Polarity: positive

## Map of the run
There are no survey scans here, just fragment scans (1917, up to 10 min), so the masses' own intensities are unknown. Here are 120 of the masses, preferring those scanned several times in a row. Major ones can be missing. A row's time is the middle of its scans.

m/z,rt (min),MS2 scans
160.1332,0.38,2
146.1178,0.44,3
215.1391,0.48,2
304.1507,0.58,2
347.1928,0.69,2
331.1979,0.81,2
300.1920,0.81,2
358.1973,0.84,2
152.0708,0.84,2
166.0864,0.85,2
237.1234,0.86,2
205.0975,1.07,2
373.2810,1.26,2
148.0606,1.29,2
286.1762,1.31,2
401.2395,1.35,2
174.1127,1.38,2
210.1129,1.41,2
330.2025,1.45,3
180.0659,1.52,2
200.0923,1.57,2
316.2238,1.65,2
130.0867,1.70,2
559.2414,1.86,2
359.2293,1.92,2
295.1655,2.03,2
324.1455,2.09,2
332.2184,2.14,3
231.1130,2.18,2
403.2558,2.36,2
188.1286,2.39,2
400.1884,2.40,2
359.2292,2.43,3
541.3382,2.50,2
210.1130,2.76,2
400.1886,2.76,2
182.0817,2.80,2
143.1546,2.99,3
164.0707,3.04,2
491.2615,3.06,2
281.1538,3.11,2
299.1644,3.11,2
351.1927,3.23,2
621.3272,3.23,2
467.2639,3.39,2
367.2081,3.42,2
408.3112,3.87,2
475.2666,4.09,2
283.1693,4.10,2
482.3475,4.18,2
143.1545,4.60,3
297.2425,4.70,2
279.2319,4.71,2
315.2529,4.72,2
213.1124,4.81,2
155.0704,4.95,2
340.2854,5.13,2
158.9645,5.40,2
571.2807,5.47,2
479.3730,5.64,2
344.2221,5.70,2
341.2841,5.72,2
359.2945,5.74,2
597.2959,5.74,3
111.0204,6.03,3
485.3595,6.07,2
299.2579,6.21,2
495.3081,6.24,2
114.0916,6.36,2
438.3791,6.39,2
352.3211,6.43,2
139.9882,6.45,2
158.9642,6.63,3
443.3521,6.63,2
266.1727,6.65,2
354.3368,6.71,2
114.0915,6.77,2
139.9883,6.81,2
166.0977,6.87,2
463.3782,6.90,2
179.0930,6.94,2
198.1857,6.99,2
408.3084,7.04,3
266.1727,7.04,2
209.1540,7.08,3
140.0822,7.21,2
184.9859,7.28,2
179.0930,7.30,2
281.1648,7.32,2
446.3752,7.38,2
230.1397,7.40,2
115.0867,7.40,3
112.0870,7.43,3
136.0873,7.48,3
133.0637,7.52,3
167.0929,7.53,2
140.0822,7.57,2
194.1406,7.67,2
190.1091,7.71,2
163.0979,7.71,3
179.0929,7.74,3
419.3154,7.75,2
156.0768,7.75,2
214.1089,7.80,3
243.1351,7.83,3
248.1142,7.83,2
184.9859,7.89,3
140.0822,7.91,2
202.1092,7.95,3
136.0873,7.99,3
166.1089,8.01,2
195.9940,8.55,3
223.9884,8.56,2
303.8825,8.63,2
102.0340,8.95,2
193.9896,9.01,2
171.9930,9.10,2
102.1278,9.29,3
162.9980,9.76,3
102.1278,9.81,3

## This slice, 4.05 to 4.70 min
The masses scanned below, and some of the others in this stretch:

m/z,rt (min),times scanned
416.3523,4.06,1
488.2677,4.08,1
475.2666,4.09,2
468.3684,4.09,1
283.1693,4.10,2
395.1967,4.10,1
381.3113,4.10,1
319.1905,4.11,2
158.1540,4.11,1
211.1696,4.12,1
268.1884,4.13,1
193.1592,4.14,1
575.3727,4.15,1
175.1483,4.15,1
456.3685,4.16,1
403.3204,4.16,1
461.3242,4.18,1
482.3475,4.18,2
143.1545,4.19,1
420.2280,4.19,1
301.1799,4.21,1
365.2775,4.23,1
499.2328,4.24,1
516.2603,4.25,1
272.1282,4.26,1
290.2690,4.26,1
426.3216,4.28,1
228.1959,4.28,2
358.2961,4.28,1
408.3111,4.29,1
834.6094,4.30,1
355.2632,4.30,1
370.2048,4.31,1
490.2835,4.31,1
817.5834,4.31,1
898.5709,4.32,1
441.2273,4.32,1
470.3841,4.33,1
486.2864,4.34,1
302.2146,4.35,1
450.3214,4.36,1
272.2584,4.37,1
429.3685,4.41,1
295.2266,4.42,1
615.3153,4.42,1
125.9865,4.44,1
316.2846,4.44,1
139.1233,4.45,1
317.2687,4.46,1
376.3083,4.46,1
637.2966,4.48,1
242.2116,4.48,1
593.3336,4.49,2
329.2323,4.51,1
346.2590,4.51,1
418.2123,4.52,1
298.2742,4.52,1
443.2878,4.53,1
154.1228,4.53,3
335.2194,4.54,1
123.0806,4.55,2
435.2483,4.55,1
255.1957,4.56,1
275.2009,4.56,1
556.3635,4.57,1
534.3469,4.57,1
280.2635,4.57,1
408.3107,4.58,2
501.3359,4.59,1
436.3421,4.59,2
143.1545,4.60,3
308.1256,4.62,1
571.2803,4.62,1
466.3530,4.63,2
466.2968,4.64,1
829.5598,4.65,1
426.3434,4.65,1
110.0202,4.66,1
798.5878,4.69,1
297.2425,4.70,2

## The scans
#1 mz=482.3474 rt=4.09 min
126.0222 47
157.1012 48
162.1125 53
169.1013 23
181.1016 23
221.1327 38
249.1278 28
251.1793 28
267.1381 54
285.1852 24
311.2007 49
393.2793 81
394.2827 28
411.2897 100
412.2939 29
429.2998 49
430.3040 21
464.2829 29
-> Ion formula probably C27H48NO6+. Confidence 0.82.
Fragment ions: 429.2998 = C27H41O4+ (loss of 2 H2O + NH3); 411.2897 = C27H39O3+; 393.2793 = C27H37O2+; 251.1793 = C19H23+; 249.1278 = C18H17O+; 221.1327 = C17H17+; 181.1016 = C14H13+; 169.1013 = C13H13+; 162.1125 = C7H16NO3+; 157.1012 = C12H13+

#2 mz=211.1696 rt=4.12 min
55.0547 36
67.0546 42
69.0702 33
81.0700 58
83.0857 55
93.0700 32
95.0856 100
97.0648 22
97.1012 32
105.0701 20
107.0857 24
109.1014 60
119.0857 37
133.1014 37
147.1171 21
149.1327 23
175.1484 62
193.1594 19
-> Probably FA 13:1;O, C13H24O3, as [M+H-H2O]+. Confidence 0.74.
Fragment ions: 193.1594 = C13H21O+ (loss of H2O); 175.1484 = C13H19+ (loss of 2 H2O); 149.1327 = C11H17+ (loss of C2H6O2); 147.1171 = C11H15+; 133.1014 = C10H13+; 109.1014 = C8H13+ (loss of C5H10O2); 107.0857 = C8H11+ (loss of C5H12O2); 105.0701 = C8H9+; 97.1012 = C7H13+ (loss of C6H10O2); 97.0648 = C6H9O+ (loss of C7H14O); 95.0856 = C7H11+ (loss of C6H12O2); 93.0700 = C7H9+ (loss of C6H14O2); 83.0857 = C6H11+ (loss of C7H12O2); 81.0700 = C6H9+ (loss of C7H14O2); 69.0702 = C5H9+ (loss of C8H14O2); 67.0546 = C5H7+ (loss of C8H16O2); 55.0547 = C4H7+ (loss of C9H16O2)

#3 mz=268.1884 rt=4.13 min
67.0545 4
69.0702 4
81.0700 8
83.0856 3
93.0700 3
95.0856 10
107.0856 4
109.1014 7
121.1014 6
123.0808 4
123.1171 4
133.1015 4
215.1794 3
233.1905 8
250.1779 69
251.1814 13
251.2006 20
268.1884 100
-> Candidate ion formulas, none certain: C13H27NNaO3+ 0.25. Losses from the precursor: H2O to 250.1779. Small ions: 69.0702 C5H9+, 67.0545 C5H7+.

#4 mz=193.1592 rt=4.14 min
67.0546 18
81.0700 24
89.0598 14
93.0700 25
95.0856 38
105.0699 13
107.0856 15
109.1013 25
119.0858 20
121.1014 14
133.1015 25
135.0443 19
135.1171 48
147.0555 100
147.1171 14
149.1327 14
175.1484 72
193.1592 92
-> Elutes with scan 2, and together they fit one molecule, C13H24O3, as [M+H-H2O]+ there and [M+H-2H2O]+ here. That would make the ion C13H21O+.
Fragment ions: 193.1592 = precursor; 175.1484 = C13H19+ (loss of H2O); 149.1327 = C11H17+ (loss of C2H4O); 147.1171 = C11H15+ (loss of C2H6O); 135.1171 = C10H15+ (loss of C3H6O); 133.1015 = C10H13+ (loss of C3H8O); 121.1014 = C9H13+ (loss of C4H8O); 119.0858 = C9H11+ (loss of C4H10O); 109.1013 = C8H13+ (loss of C5H8O); 107.0856 = C8H11+ (loss of C5H10O); 105.0699 = C8H9+ (loss of C5H12O); 95.0856 = C7H11+ (loss of C6H10O); 93.0700 = C7H9+ (loss of C6H12O); 81.0700 = C6H9+ (loss of C7H12O); 67.0546 = C5H7+ (loss of C8H14O)

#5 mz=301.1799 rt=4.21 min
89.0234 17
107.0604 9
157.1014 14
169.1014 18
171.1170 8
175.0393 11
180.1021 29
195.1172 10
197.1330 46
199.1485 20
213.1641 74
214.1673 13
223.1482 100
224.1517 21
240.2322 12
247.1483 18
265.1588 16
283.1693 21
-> Ion formula C19H25O3+; adduct and structure open. Confidence 1.00.
Fragment ions: 283.1693 = C19H23O2+ (loss of H2O); 265.1588 = C19H21O+ (loss of 2 H2O); 247.1483 = C19H19+ (loss of 3 H2O); 223.1482 = C17H19+ (loss of C2H6O3); 213.1641 = C16H21+ (loss of C3H4O3); 199.1485 = C15H19+ (loss of C4H6O3); 197.1330 = C15H17+ (loss of C4H8O3); 195.1172 = C15H15+ (loss of C4H10O3); 175.0393 = C10H7O3+ (loss of C9H18); 171.1170 = C13H15+ (loss of C6H10O3); 169.1014 = C13H13+ (loss of C6H12O3); 157.1014 = C12H13+ (loss of C7H12O3); 89.0234 = C3H5O3+

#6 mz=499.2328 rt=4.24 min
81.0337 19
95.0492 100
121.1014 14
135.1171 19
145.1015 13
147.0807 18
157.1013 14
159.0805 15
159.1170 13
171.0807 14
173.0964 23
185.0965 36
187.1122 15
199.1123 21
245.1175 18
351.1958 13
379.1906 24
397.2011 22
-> Ion formula C28H35O8+; adduct and structure open. Confidence 0.99.
Fragment ions: 397.2011 = C24H29O5+ (loss of C4H6O3); 379.1906 = C24H27O4+ (loss of C4H8O4); 351.1958 = C23H27O3+ (loss of C5H8O5); 245.1175 = C15H17O3+; 199.1123 = C14H15O+; 187.1122 = C13H15O+; 185.0965 = C13H13O+; 173.0964 = C12H13O+; 171.0807 = C12H11O+; 159.1170 = C12H15+; 159.0805 = C11H11O+; 157.1013 = C12H13+; 147.0807 = C10H11O+; 145.1015 = C11H13+; 135.1171 = C10H15+; 121.1014 = C9H13+; 95.0492 = C6H7O+; 81.0337 = C5H5O+

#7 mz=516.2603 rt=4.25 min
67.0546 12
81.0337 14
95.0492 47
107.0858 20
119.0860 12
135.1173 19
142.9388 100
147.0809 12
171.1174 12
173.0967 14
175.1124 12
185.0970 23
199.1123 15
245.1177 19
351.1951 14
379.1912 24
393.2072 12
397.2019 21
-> Ion formula probably C28H38NO8+. This ion alone may not settle the call. Confidence 0.65.
Fragment ions: 397.2019 = C24H29O5+ (loss of C4H9NO3); 393.2072 = C25H29O4+ (loss of C3H9NO4); 379.1912 = C24H27O4+ (loss of C4H11NO4); 351.1951 = C23H27O3+ (loss of C5H11NO5); 245.1177 = C15H17O3+; 199.1123 = C14H15O+; 185.0970 = C13H13O+; 175.1124 = C12H15O+; 173.0967 = C12H13O+; 171.1174 = C13H15+; 147.0809 = C10H11O+; 135.1173 = C10H15+; 119.0860 = C9H11+; 107.0858 = C8H11+; 95.0492 = C6H7O+; 81.0337 = C5H5O+; 67.0546 = C5H7+

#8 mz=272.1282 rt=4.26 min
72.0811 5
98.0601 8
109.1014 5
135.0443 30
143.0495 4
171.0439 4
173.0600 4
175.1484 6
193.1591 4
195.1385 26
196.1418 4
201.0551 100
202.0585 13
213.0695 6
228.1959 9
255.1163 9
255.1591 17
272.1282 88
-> Ion formula C16H18NO3+; adduct and structure open. Confidence 1.00. Likely class: Benzodioxoles.
Fragment ions: 272.1282 = precursor; 201.0551 = C12H9O3+ (loss of C4H9N); 173.0600 = C11H9O2+ (loss of C5H9NO); 171.0439 = C11H7O2+ (loss of C5H11NO); 143.0495 = C10H7O+ (loss of C6H11NO2); 135.0443 = C8H7O2+ (loss of C8H11NO); 109.1014 = C8H13+ (loss of C8H5NO3); 98.0601 = C5H8NO+ (loss of C11H10O2); 72.0811 = C4H10N+

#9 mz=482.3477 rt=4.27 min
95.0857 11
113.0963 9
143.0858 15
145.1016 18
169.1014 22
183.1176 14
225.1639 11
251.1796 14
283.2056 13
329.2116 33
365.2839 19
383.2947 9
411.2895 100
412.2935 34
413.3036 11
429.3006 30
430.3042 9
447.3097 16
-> Likely formula C27H44O6 ([M+NH4]+, ion C27H48NO6+). Confidence 0.93. Likely class: Steroids and steroid derivatives.
Chance of each structure for C27H44O6 [M+NH4]+: Ecdysone, CC(C(O)CCC(C)(C)O)C1CCC2(O)C3=CC(=O)C4CC(O)C(O)CC4(C)C3CCC12C: 15%; Ponasterone A, CC(C)CCC(O)C(C)(O)C1CCC2(O)C3=CC(=O)C4CC(O)C(O)CC4(C)C3CCC12C: 8%; CC(=CCCC(C)C1CCC2C3C(O)CC4CC(O)CC(O)C4(C)C3CC(O)C12C)C(=O)O: 3%; none of these: 74%
Fragment ions: 429.3006 = C27H41O4+ (loss of 2 H2O + NH3); 411.2895 = C27H39O3+; 383.2947 = C26H39O2+; 365.2839 = C26H37O+; 251.1796 = C19H23+; 225.1639 = C17H21+; 183.1176 = C14H15+; 169.1014 = C13H13+; 145.1016 = C11H13+; 143.0858 = C11H11+; 113.0963 = C7H13O+; 95.0857 = C7H11+

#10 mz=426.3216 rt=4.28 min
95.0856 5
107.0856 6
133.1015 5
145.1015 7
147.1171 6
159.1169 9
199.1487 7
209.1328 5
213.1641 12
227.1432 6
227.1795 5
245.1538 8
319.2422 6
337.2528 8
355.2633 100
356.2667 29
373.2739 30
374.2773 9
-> Neutral formula C24H40O5 ([M+NH4]+); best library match cholic acid, SMILES CC(CCC(=O)O)C1CCC2C3C(O)CC4CC(O)CCC4(C)C3CC(O)C12C. (Steroids and steroid derivatives).
Fragment ions: 373.2739 = C24H37O3+ (loss of 2 H2O + NH3); 355.2633 = C24H35O2+; 337.2528 = C24H33O+; 227.1795 = C17H23+; 227.1432 = C16H19O+; 213.1641 = C16H21+; 209.1328 = C16H17+; 199.1487 = C15H19+; 159.1169 = C12H15+; 147.1171 = C11H15+; 145.1015 = C11H13+; 133.1015 = C10H13+; 107.0856 = C8H11+; 95.0856 = C7H11+

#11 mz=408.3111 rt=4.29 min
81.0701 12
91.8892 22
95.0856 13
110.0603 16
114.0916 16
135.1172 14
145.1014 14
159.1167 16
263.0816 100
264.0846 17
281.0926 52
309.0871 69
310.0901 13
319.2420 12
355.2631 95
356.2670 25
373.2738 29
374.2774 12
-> Likely formula C24H38O4 ([M+NH4]+, ion C24H42NO4+). Much of the strong signal is not assigned to this ion.

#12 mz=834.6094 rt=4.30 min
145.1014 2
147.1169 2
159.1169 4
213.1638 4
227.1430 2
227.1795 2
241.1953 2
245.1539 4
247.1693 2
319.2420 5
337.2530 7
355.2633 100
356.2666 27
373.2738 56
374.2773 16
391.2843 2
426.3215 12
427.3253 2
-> Comes out with scan 10, and together they fit one molecule, C24H40O5, as [M+NH4]+ there and [2M+NH4]+ here. The ion is then C48H84NO10+.
Fragment ions: 426.3215 = C24H44NO5+; 373.2738 = C24H37O3+; 355.2633 = C24H35O2+; 337.2530 = C24H33O+; 319.2420 = C24H31+

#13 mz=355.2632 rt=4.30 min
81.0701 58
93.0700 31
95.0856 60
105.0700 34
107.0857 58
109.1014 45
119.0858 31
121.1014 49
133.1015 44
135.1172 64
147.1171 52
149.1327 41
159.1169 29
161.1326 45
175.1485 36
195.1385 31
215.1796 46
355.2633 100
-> Level 3: related to the [M+H-2H2O]+ ion of ChenoDeoxyCholic acid, CC(CCC(=O)O)C1CCC2C3C(O)CC4CC(O)CCC4(C)C3CCC12C, with -H2 (-2.0157 Da). (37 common, 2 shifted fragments) That gives C24H35O2+. Treat the relationship as a lead only.
Fragment ions: 355.2633 = precursor; 215.1796 = C16H23+ (loss of C8H12O2); 195.1385 = C12H19O2+ (loss of C12H16); 175.1485 = C13H19+ (loss of C11H16O2); 161.1326 = C12H17+ (loss of C12H18O2); 159.1169 = C12H15+ (loss of C12H20O2); 149.1327 = C11H17+; 147.1171 = C11H15+; 135.1172 = C10H15+; 133.1015 = C10H13+; 121.1014 = C9H13+; 119.0858 = C9H11+; 109.1014 = C8H13+; 107.0857 = C8H11+; 105.0700 = C8H9+; 95.0856 = C7H11+; 93.0700 = C7H9+; 81.0701 = C6H9+

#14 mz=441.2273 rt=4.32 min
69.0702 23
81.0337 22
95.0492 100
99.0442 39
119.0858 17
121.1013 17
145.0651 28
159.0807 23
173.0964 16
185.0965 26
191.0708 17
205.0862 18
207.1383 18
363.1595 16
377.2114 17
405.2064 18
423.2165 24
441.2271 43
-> Ion formula C26H33O6+; adduct and structure open. Confidence 1.00.
Fragment ions: 441.2271 = precursor; 423.2165 = C26H31O5+ (loss of H2O); 405.2064 = C26H29O4+ (loss of 2 H2O); 377.2114 = C25H29O3+ (loss of CH2O2 + H2O); 363.1595 = C23H23O4+; 207.1383 = C13H19O2+; 205.0862 = C12H13O3+; 191.0708 = C11H11O3+; 185.0965 = C13H13O+; 173.0964 = C12H13O+; 159.0807 = C11H11O+; 145.0651 = C10H9O+; 121.1013 = C9H13+; 119.0858 = C9H11+; 99.0442 = C5H7O2+; 95.0492 = C6H7O+; 81.0337 = C5H5O+; 69.0702 = C5H9+

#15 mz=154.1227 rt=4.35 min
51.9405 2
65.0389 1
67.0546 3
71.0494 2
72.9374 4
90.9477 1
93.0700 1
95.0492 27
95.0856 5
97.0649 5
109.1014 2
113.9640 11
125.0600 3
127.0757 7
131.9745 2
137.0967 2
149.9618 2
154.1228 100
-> Ion formula probably C9H16NO+. Confidence 0.70.
Fragment ions: 154.1228 = precursor; 137.0967 = C9H13O+ (loss of NH3); 109.1014 = C8H13+ (loss of CH3NO); 97.0649 = C6H9O+ (loss of C3H7N); 95.0856 = C7H11+ (loss of C2H5NO); 95.0492 = C6H7O+ (loss of C3H9N); 93.0700 = C7H9+ (loss of C2H7NO); 71.0494 = C4H7O+ (loss of C5H9N); 67.0546 = C5H7+ (loss of C4H9NO); 65.0389 = C5H5+ (loss of C4H11NO)

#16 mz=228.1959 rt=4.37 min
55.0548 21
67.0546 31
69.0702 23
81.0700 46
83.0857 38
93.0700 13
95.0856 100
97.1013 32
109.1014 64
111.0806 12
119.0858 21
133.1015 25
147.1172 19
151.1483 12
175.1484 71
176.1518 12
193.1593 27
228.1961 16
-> Ion formula C13H26NO2+; adduct and structure open. Confidence 1.00. Likely class: Fatty Acyls.
Fragment ions: 228.1961 = precursor; 193.1593 = C13H21O+ (loss of H2O + NH3); 175.1484 = C13H19+ (loss of 2 H2O + NH3); 151.1483 = C11H19+ (loss of C2H7NO2); 147.1172 = C11H15+; 133.1015 = C10H13+; 119.0858 = C9H11+; 111.0806 = C7H11O+ (loss of C6H15NO); 109.1014 = C8H13+ (loss of C5H13NO2); 97.1013 = C7H13+ (loss of C6H13NO2); 95.0856 = C7H11+ (loss of C6H15NO2); 93.0700 = C7H9+; 83.0857 = C6H11+ (loss of C7H15NO2); 81.0700 = C6H9+ (loss of C7H17NO2); 69.0702 = C5H9+ (loss of C8H17NO2); 67.0546 = C5H7+ (loss of C8H19NO2); 55.0548 = C4H7+ (loss of C9H19NO2)

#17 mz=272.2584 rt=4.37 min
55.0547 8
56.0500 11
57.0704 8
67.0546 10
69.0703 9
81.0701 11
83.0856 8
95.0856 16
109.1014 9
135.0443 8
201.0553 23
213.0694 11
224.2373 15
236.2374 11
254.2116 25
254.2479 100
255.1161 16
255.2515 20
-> Likely formula C16H33NO2 ([M+H]+, ion C16H34NO2+). Confidence 0.96.
Fragment ions: 254.2479 = C16H32NO+ (loss of H2O); 236.2374 = C16H30N+ (loss of 2 H2O); 224.2373 = C15H30N+ (loss of CH4O2); 109.1014 = C8H13+; 95.0856 = C7H11+; 83.0856 = C6H11+ (loss of C10H23NO2); 81.0701 = C6H9+; 69.0703 = C5H9+; 67.0546 = C5H7+; 57.0704 = C4H9+; 56.0500 = C3H6N+; 55.0547 = C4H7+

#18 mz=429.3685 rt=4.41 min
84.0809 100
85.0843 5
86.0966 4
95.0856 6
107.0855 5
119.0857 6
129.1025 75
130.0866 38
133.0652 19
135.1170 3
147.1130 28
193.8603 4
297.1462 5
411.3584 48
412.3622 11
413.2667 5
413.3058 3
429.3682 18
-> Likely formula C24H48N2O4 ([M+H]+, ion C24H49N2O4+). Confidence 0.96. Likely class: Carboxylic acids and derivatives.
Chance of each structure for C24H48N2O4 [M+H]+: 6-amino-2-(12-hydroxyoctadecanoylamino)hexanoic acid, CCCCCCC(O)CCCCCCCCCCC(=O)NC(CCCCN)C(=O)O: 45%; CCCCCCCCCCCCCCCC(O)CC(=O)NC(CCCCN)C(=O)O (in silico): 6%; none of these: 49%
Fragment ions: 429.3682 = precursor; 411.3584 = C24H47N2O3+ (loss of H2O); 147.1130 = C6H15N2O2+; 133.0652 = C9H9O+; 130.0866 = C6H12NO2+; 129.1025 = C6H13N2O+; 119.0857 = C9H11+; 107.0855 = C8H11+; 95.0856 = C7H11+; 86.0966 = C5H12N+; 84.0809 = C5H10N+

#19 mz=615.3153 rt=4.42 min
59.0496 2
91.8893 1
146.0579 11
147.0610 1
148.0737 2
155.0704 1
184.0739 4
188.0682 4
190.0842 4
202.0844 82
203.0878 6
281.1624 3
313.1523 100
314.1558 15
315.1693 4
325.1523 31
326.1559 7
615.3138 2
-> [M+Na]+ of C33H44N4O6, probably Urobilinogen, CCC1=C(C)C(Cc2[nH]c(Cc3[nH]c(CC4NC(=O)C(C)=C4CC)c(C)c3CCC(=O)O)c(CCC(=O)O)c2C)NC1=O. Confidence 0.73. Likely class: Tetrapyrroles and derivatives.
Chance of each structure for C33H44N4O6 [M+Na]+: Urobilinogen, CCC1=C(C)C(Cc2[nH]c(Cc3[nH]c(CC4NC(=O)C(C)=C4CC)c(C)c3CCC(=O)O)c(CCC(=O)O)c2C)NC1=O: 73%; CCC1=C(C)C(Cc2[nH]c(Cc3[nH]c(CC4NC(=O)C(CC)=C4C)c(C)c3CCC(=O)O)c(CCC(=O)O)c2C)NC1=O: 8%; none of these: 19%
Fragment ions: 615.3138 = precursor; 325.1523 = C17H22N2NaO3+; 313.1523 = C16H22N2NaO3+; 202.0844 = C10H13NNaO2+; 190.0842 = C9H13NNaO2+; 146.0579 = C7H9NNaO+

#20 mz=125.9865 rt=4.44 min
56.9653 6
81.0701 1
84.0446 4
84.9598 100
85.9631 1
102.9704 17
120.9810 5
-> Likely calcium adduct ion: CaC3H4NO2+. Confidence 0.65.

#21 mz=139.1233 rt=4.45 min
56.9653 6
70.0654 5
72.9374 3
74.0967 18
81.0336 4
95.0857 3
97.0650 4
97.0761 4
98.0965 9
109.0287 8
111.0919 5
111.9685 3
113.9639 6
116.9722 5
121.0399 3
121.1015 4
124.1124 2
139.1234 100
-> Ion formula probably C8H15N2+. This spectrum alone may not be enough to confirm it.

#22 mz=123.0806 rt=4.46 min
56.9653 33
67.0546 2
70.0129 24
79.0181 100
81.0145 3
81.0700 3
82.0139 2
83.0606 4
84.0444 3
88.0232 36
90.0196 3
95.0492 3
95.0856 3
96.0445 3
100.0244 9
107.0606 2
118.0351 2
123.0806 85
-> Likely formula C8H10O ([M+H]+, ion C8H11O+). Confidence 0.99.
Fragment ions: 123.0806 = precursor; 79.0181 = C5H3O+ (loss of C3H8)

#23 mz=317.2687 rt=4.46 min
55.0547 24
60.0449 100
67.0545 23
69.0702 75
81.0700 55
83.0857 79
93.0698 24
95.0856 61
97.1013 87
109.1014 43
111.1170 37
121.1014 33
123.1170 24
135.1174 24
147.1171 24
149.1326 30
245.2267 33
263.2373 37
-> Ion formula C18H37O4+; adduct and structure open. Confidence 1.00. Likely class: Fatty Acyls.
Fragment ions: 263.2373 = C18H31O+ (loss of 3 H2O); 245.2267 = C18H29+; 149.1326 = C11H17+; 147.1171 = C11H15+; 135.1174 = C10H15+; 123.1170 = C9H15+; 121.1014 = C9H13+; 111.1170 = C8H15+; 109.1014 = C8H13+; 97.1013 = C7H13+; 95.0856 = C7H11+; 93.0698 = C7H9+; 83.0857 = C6H11+; 81.0700 = C6H9+; 69.0702 = C5H9+; 67.0545 = C5H7+; 55.0547 = C4H7+

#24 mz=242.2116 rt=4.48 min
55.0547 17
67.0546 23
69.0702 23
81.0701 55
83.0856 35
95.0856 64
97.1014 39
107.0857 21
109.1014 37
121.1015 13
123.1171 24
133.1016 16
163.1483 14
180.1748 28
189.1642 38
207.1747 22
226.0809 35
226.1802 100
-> Ion formula C14H28NO2+; adduct and structure open. Confidence 1.00.
Fragment ions: 226.1802 = C13H24NO2+ (loss of CH4); 207.1747 = C14H23O+ (loss of H2O + NH3); 189.1642 = C14H21+ (loss of 2 H2O + NH3); 180.1748 = C12H22N+ (loss of C2H6O2); 163.1483 = C12H19+; 133.1016 = C10H13+; 123.1171 = C9H15+ (loss of C5H13NO2); 121.1015 = C9H13+; 109.1014 = C8H13+ (loss of C6H15NO2); 107.0857 = C8H11+; 97.1014 = C7H13+ (loss of C7H15NO2); 95.0856 = C7H11+ (loss of C7H17NO2); 83.0856 = C6H11+ (loss of C8H17NO2); 81.0701 = C6H9+ (loss of C8H19NO2); 69.0702 = C5H9+ (loss of C9H19NO2); 67.0546 = C5H7+ (loss of C9H21NO2); 55.0547 = C4H7+ (loss of C10H21NO2)

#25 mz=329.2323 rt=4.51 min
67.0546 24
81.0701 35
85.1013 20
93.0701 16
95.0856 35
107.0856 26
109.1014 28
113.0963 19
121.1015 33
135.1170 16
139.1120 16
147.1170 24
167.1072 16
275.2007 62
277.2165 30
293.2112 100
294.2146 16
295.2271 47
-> Ion formula C18H33O5+; adduct and structure open. Confidence 1.00. Likely class: Fatty Acyls.
Fragment ions: 293.2112 = C18H29O3+ (loss of 2 H2O); 275.2007 = C18H27O2+ (loss of 3 H2O); 167.1072 = C10H15O2+ (loss of C8H18O3); 147.1170 = C11H15+; 139.1120 = C9H15O+ (loss of C9H18O4); 135.1170 = C10H15+ (loss of C8H18O5); 121.1015 = C9H13+; 113.0963 = C7H13O+; 109.1014 = C8H13+; 107.0856 = C8H11+; 95.0856 = C7H11+; 93.0701 = C7H9+; 85.1013 = C6H13+; 81.0701 = C6H9+; 67.0546 = C5H7+

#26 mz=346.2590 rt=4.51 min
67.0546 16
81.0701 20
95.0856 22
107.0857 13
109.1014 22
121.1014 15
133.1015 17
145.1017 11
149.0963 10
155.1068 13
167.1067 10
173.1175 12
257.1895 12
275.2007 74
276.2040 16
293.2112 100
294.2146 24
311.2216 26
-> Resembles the [M+NH4]+ spectrum of alprostadil (CCCCCC(O)C=CC1C(O)CC(=O)C1CCCCCCC(=O)O, m/z 372.2744); the precursor differs by -C2H2. 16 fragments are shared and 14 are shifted. So [M+NH4]+ of C18H32O5. The formula is firmer than the structure.
Fragment ions: 311.2216 = C18H31O4+ (loss of H2O + NH3); 293.2112 = C18H29O3+ (loss of 2 H2O + NH3); 275.2007 = C18H27O2+; 257.1895 = C18H25O+; 145.1017 = C11H13+; 133.1015 = C10H13+; 121.1014 = C9H13+; 109.1014 = C8H13+; 107.0857 = C8H11+; 95.0856 = C7H11+; 81.0701 = C6H9+; 67.0546 = C5H7+

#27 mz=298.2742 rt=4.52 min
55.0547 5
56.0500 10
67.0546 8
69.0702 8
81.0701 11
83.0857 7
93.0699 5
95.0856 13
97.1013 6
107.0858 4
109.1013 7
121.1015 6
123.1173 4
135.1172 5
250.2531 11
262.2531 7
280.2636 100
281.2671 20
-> Tentatively the lipid SPB 18:2;O2 (C18H35NO2, [M+H]+). Confidence 0.51.
Fragment ions: 280.2636 = C18H34NO+ (loss of H2O); 262.2531 = C18H32N+ (loss of 2 H2O); 250.2531 = C17H32N+ (loss of CH4O2); 135.1172 = C10H15+; 123.1173 = C9H15+ (loss of C9H21NO2); 121.1015 = C9H13+; 109.1013 = C8H13+ (loss of C10H23NO2); 107.0858 = C8H11+; 97.1013 = C7H13+; 95.0856 = C7H11+; 93.0699 = C7H9+; 83.0857 = C6H11+; 81.0701 = C6H9+; 69.0702 = C5H9+; 67.0546 = C5H7+; 56.0500 = C3H6N+; 55.0547 = C4H7+

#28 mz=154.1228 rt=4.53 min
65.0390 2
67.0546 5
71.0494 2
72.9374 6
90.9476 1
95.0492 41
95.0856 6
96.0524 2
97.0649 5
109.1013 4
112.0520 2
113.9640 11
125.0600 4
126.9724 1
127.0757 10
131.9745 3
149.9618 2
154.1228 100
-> Ion formula C9H16NO+; adduct and structure open. Confidence 1.00.
Fragment ions: 154.1228 = precursor; 109.1013 = C8H13+ (loss of CH3NO); 97.0649 = C6H9O+ (loss of C3H7N); 95.0856 = C7H11+ (loss of C2H5NO); 95.0492 = C6H7O+ (loss of C3H9N); 71.0494 = C4H7O+ (loss of C5H9N); 67.0546 = C5H7+ (loss of C4H9NO)

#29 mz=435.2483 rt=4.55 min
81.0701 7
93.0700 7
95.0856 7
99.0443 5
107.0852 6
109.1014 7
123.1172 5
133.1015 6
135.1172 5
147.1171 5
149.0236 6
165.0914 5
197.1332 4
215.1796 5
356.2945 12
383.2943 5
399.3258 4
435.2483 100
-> Small ions: 165.0914 C10H13O2+, 147.1171 C11H15+, 135.1172 C10H15+, 133.1015 C10H13+, 123.1172 C9H15+, 109.1014 C8H13+, 107.0852 C8H11+, 99.0443 C5H7O2+, 95.0856 C7H11+, 93.0700 C7H9+, 81.0701 C6H9+.

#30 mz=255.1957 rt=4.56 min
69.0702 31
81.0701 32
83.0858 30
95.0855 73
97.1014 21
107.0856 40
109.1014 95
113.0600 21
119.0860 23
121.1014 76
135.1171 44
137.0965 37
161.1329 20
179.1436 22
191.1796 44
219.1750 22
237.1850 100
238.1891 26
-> Ion formula C15H27O3+; adduct and structure open. Confidence 1.00.
Fragment ions: 237.1850 = C15H25O2+ (loss of H2O); 219.1750 = C15H23O+ (loss of 2 H2O); 191.1796 = C14H23+ (loss of CH2O2 + H2O); 179.1436 = C12H19O+ (loss of C3H8O2); 161.1329 = C12H17+; 137.0965 = C9H13O+ (loss of C6H14O2); 135.1171 = C10H15+ (loss of C5H12O3); 121.1014 = C9H13+ (loss of C6H14O3); 119.0860 = C9H11+; 113.0600 = C6H9O2+ (loss of C9H18O); 109.1014 = C8H13+ (loss of C7H14O3); 107.0856 = C8H11+ (loss of C7H16O3); 97.1014 = C7H13+ (loss of C8H14O3); 95.0855 = C7H11+ (loss of C8H16O3); 83.0858 = C6H11+ (loss of C9H16O3); 81.0701 = C6H9+ (loss of C9H18O3); 69.0702 = C5H9+ (loss of C10H18O3)

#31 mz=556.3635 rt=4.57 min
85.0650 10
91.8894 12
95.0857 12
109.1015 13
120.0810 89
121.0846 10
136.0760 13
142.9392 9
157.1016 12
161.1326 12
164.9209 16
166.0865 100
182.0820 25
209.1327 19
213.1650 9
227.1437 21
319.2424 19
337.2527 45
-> Likely formula C33H49NO6 ([M+H]+, ion C33H50NO6+). Confidence 0.95. Likely class: Steroids and steroid derivatives.
Chance of each structure for C33H49NO6 [M+H]+: Phe-CA, CC(CCC(=O)NC(Cc1ccccc1)C(=O)O)C1CCC2C3C(O)CC4CC(O)CCC4(C)C3CC(O)C12C: 26%; Tyr-HDCA, CC(CCC(=O)NC(Cc1ccc(O)cc1)C(=O)O)C1CCC2C3CC(O)C4CC(O)CCC4(C)C3CCC12C (in silico): 12%; none of these: 62%
Fragment ions: 337.2527 = C24H33O+; 319.2424 = C24H31+; 227.1437 = C16H19O+; 213.1650 = C16H21+; 209.1327 = C16H17+; 182.0820 = C9H12NO3+; 166.0865 = C9H12NO2+; 161.1326 = C12H17+; 157.1016 = C12H13+; 136.0760 = C8H10NO+; 120.0810 = C8H10N+; 109.1015 = C8H13+; 95.0857 = C7H11+; 85.0650 = C5H9O+

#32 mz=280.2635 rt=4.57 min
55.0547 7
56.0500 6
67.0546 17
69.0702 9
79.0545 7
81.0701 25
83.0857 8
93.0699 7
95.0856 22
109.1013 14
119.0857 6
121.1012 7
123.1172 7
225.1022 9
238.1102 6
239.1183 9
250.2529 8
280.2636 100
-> Comes out with scan 27, and the two masses fit one molecule, C18H35NO2, as [M+H]+ there and [M+H-H2O]+ here. That would make the ion C18H34NO+.
Fragment ions: 280.2636 = precursor; 250.2529 = C17H32N+ (loss of CH2O); 123.1172 = C9H15+ (loss of C9H19NO); 121.1012 = C9H13+ (loss of C9H21NO); 119.0857 = C9H11+; 109.1013 = C8H13+ (loss of C10H21NO); 95.0856 = C7H11+ (loss of C11H23NO); 93.0699 = C7H9+ (loss of C11H25NO); 83.0857 = C6H11+ (loss of C12H23NO); 81.0701 = C6H9+ (loss of C12H25NO); 79.0545 = C6H7+; 69.0702 = C5H9+; 67.0546 = C5H7+; 56.0500 = C3H6N+; 55.0547 = C4H7+

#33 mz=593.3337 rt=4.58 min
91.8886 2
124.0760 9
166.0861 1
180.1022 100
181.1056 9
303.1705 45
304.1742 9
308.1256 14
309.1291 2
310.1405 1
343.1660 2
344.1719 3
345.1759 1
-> Comes out with scan 19, and the two masses fit one molecule, C33H44N4O6, as [M+Na]+ there and [M+H]+ here. Tentatively Urobilinogen, CCC1=C(C)C(Cc2[nH]c(Cc3[nH]c(CC4NC(=O)C(C)=C4CC)c(C)c3CCC(=O)O)c(CCC(=O)O)c2C)NC1=O (C33H44N4O6, [M+H]+). Confidence 0.64. Likely class: Tetrapyrroles and derivatives.
Chance of each structure for C33H44N4O6 [M+H]+: Urobilinogen, CCC1=C(C)C(Cc2[nH]c(Cc3[nH]c(CC4NC(=O)C(C)=C4CC)c(C)c3CCC(=O)O)c(CCC(=O)O)c2C)NC1=O: 64%; CCC1=C(C)C(Cc2[nH]c(Cc3[nH]c(CC4NC(=O)C(CC)=C4C)c(C)c3CCC(=O)O)c(CCC(=O)O)c2C)NC1=O: 6%; none of these: 30%
Fragment ions: 308.1256 = C16H20O6+•; 303.1705 = C17H23N2O3+; 180.1022 = C10H14NO2+; 124.0760 = C7H10NO+

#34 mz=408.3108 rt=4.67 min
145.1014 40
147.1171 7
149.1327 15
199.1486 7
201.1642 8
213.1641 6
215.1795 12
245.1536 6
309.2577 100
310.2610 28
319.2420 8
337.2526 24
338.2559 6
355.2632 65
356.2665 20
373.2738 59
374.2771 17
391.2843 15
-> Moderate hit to 12-Ketolithocholic acid, CC(CCC(=O)O)C1CCC2C3CCC4CC(O)CCC4(C)C3CC(=O)C12C; C24H38O4 as [M+NH4]+. The formula is firmer than the structure. (Steroids and steroid derivatives).
Fragment ions: 391.2843 = C24H39O4+ (loss of NH3); 373.2738 = C24H37O3+ (loss of H2O + NH3); 355.2632 = C24H35O2+ (loss of 2 H2O + NH3); 337.2526 = C24H33O+; 309.2577 = C23H33+; 215.1795 = C16H23+ (loss of C8H19NO4); 213.1641 = C16H21+; 201.1642 = C15H21+; 199.1486 = C15H19+; 149.1327 = C11H17+; 147.1171 = C11H15+; 145.1014 = C11H13+

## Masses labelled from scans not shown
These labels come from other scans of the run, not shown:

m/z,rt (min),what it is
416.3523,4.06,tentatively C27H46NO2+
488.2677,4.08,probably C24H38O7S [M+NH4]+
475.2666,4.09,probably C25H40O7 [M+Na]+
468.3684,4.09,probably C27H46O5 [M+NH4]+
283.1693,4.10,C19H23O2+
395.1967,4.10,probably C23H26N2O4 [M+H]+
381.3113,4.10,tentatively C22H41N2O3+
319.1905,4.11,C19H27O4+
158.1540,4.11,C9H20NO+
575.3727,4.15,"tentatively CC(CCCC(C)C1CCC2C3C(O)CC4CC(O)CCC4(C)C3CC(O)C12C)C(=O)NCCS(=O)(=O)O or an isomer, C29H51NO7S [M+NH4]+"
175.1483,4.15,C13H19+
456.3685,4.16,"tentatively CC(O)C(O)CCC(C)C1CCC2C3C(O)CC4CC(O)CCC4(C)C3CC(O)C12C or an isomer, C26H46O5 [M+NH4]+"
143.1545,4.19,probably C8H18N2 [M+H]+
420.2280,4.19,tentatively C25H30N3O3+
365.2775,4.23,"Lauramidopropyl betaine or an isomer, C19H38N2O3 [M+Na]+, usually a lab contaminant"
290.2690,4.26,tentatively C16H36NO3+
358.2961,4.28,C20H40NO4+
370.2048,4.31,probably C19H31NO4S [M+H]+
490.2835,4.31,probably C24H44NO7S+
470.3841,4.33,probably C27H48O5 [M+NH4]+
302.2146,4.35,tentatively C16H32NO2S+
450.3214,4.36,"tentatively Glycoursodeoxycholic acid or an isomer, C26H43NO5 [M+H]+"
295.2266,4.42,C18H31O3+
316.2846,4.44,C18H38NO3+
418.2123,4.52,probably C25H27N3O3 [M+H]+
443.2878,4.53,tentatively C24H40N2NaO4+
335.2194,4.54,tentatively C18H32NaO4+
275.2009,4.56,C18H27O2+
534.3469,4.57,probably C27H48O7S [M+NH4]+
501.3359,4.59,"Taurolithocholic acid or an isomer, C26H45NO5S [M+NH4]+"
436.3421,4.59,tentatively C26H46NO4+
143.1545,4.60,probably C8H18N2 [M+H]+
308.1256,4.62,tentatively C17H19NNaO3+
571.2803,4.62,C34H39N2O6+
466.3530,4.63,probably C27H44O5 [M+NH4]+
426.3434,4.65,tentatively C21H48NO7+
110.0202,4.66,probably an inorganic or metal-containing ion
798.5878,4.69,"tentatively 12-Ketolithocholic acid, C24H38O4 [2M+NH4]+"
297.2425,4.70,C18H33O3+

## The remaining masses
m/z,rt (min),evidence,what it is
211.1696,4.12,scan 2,"likely FA 13:1;O, C13H24O3 [M+H-H2O]+"
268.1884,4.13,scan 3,not assigned
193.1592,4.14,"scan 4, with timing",probably [M+H-2H2O]+ of the molecule that gives 211.1696 (likely FA 13:1;O)
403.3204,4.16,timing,probably [M+H-2H2O]+ of the molecule that gives 456.3685 (C26H46O5)
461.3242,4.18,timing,probably [M+Na]+ of the molecule that gives 456.3685 (C26H46O5)
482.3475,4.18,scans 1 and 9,probably C27H44O6 [M+NH4]+
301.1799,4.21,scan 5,C19H25O3+
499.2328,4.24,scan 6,C28H35O8+
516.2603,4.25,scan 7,tentatively C28H38NO8+
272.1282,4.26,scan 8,C16H18NO3+
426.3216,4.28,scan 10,"putatively cholic acid, C24H40O5 [M+NH4]+"
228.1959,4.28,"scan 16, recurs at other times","C13H26NO2+ (perhaps background, or a peak's tail)"
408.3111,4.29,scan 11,probably C24H38O4 [M+NH4]+ (the spectrum may be mixed)
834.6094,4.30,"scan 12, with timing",probably [2M+NH4]+ of the molecule that gives 426.3216 (putatively cholic acid)
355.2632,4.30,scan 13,C24H35O2+
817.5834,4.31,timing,probably [2M+H]+ of the molecule that gives 426.3216 (putatively cholic acid)
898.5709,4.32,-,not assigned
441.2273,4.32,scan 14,C26H33O6+
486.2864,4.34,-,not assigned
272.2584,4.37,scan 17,probably C16H33NO2 [M+H]+
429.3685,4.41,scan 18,probably C24H48N2O4 [M+H]+
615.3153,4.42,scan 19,"likely Urobilinogen, C33H44N4O6 [M+Na]+"
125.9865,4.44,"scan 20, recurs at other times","probably a calcium adduct ion (perhaps background, or a peak's tail)"
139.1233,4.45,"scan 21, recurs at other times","tentatively C8H15N2+ (perhaps background, or a peak's tail)"
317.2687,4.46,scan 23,C18H37O4+
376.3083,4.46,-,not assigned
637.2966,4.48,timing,probably [M+2Na-H]+ of the molecule that gives 615.3153 (likely Urobilinogen)
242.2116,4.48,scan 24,C14H28NO2+
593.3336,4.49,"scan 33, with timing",probably [M+H]+ of the molecule that gives 615.3153 (likely Urobilinogen)
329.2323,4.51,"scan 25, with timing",probably [M+H]+ of the molecule that gives 346.2590 (C18H32O5)
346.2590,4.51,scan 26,probably C18H32O5 [M+NH4]+
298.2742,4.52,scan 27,"tentatively SPB 18:2;O2, C18H35NO2 [M+H]+"
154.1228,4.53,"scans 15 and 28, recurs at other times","tentatively C9H16NO+ (perhaps background, or a peak's tail)"
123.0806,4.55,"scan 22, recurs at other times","probably C8H10O [M+H]+ (perhaps background, or a peak's tail)"
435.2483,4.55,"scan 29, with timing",probably [M+2Na-H]+ of the molecule that gives 408.3107 (tentatively 12-Ketolithocholic acid or an isomer)
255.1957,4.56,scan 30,C15H27O3+
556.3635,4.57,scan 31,probably C33H49NO6 [M+H]+
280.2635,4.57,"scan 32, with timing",probably [M+H-H2O]+ of the molecule that gives 298.2742 (tentatively SPB 18:2;O2)
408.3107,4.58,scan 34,"tentatively 12-Ketolithocholic acid or an isomer, C24H38O4 [M+NH4]+"
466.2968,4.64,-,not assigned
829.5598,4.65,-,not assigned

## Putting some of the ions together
- At 4.12 min, 2 masses probably come from one molecule, likely FA 13:1;O (C13H24O3): 211.1696 [M+H-H2O]+ and 193.1592 [M+H-2H2O]+.
- At 4.16 min, 3 masses probably come from one molecule, tentatively CC(O)C(O)CCC(C)C1CCC2C3C(O)CC4CC(O)CCC4(C)C3CC(O)C12C or an isomer (C26H46O5): 456.3685 [M+NH4]+, 461.3242 [M+Na]+ and 403.3204 [M+H-2H2O]+.
- At 4.28 min, 3 masses probably come from one molecule, putatively cholic acid (C24H40O5): 426.3216 [M+NH4]+, 817.5834 [2M+H]+ and 834.6094 [2M+NH4]+.
- At 4.42 min, 3 masses probably come from one molecule, likely Urobilinogen (C33H44N4O6): 615.3153 [M+Na]+, 593.3336 [M+H]+ and 637.2966 [M+2Na-H]+.
- At 4.51 min, 2 masses probably come from one molecule, C18H32O5: 346.2590 [M+NH4]+ and 329.2323 [M+H]+.
- At 4.52 min, 2 masses probably come from one molecule, tentatively SPB 18:2;O2 (C18H35NO2): 298.2742 [M+H]+ and 280.2635 [M+H-H2O]+.
- At 4.58 min, 2 masses probably come from one molecule, tentatively 12-Ketolithocholic acid or an isomer (C24H38O4): 408.3107 [M+NH4]+ and 435.2483 [M+2Na-H]+.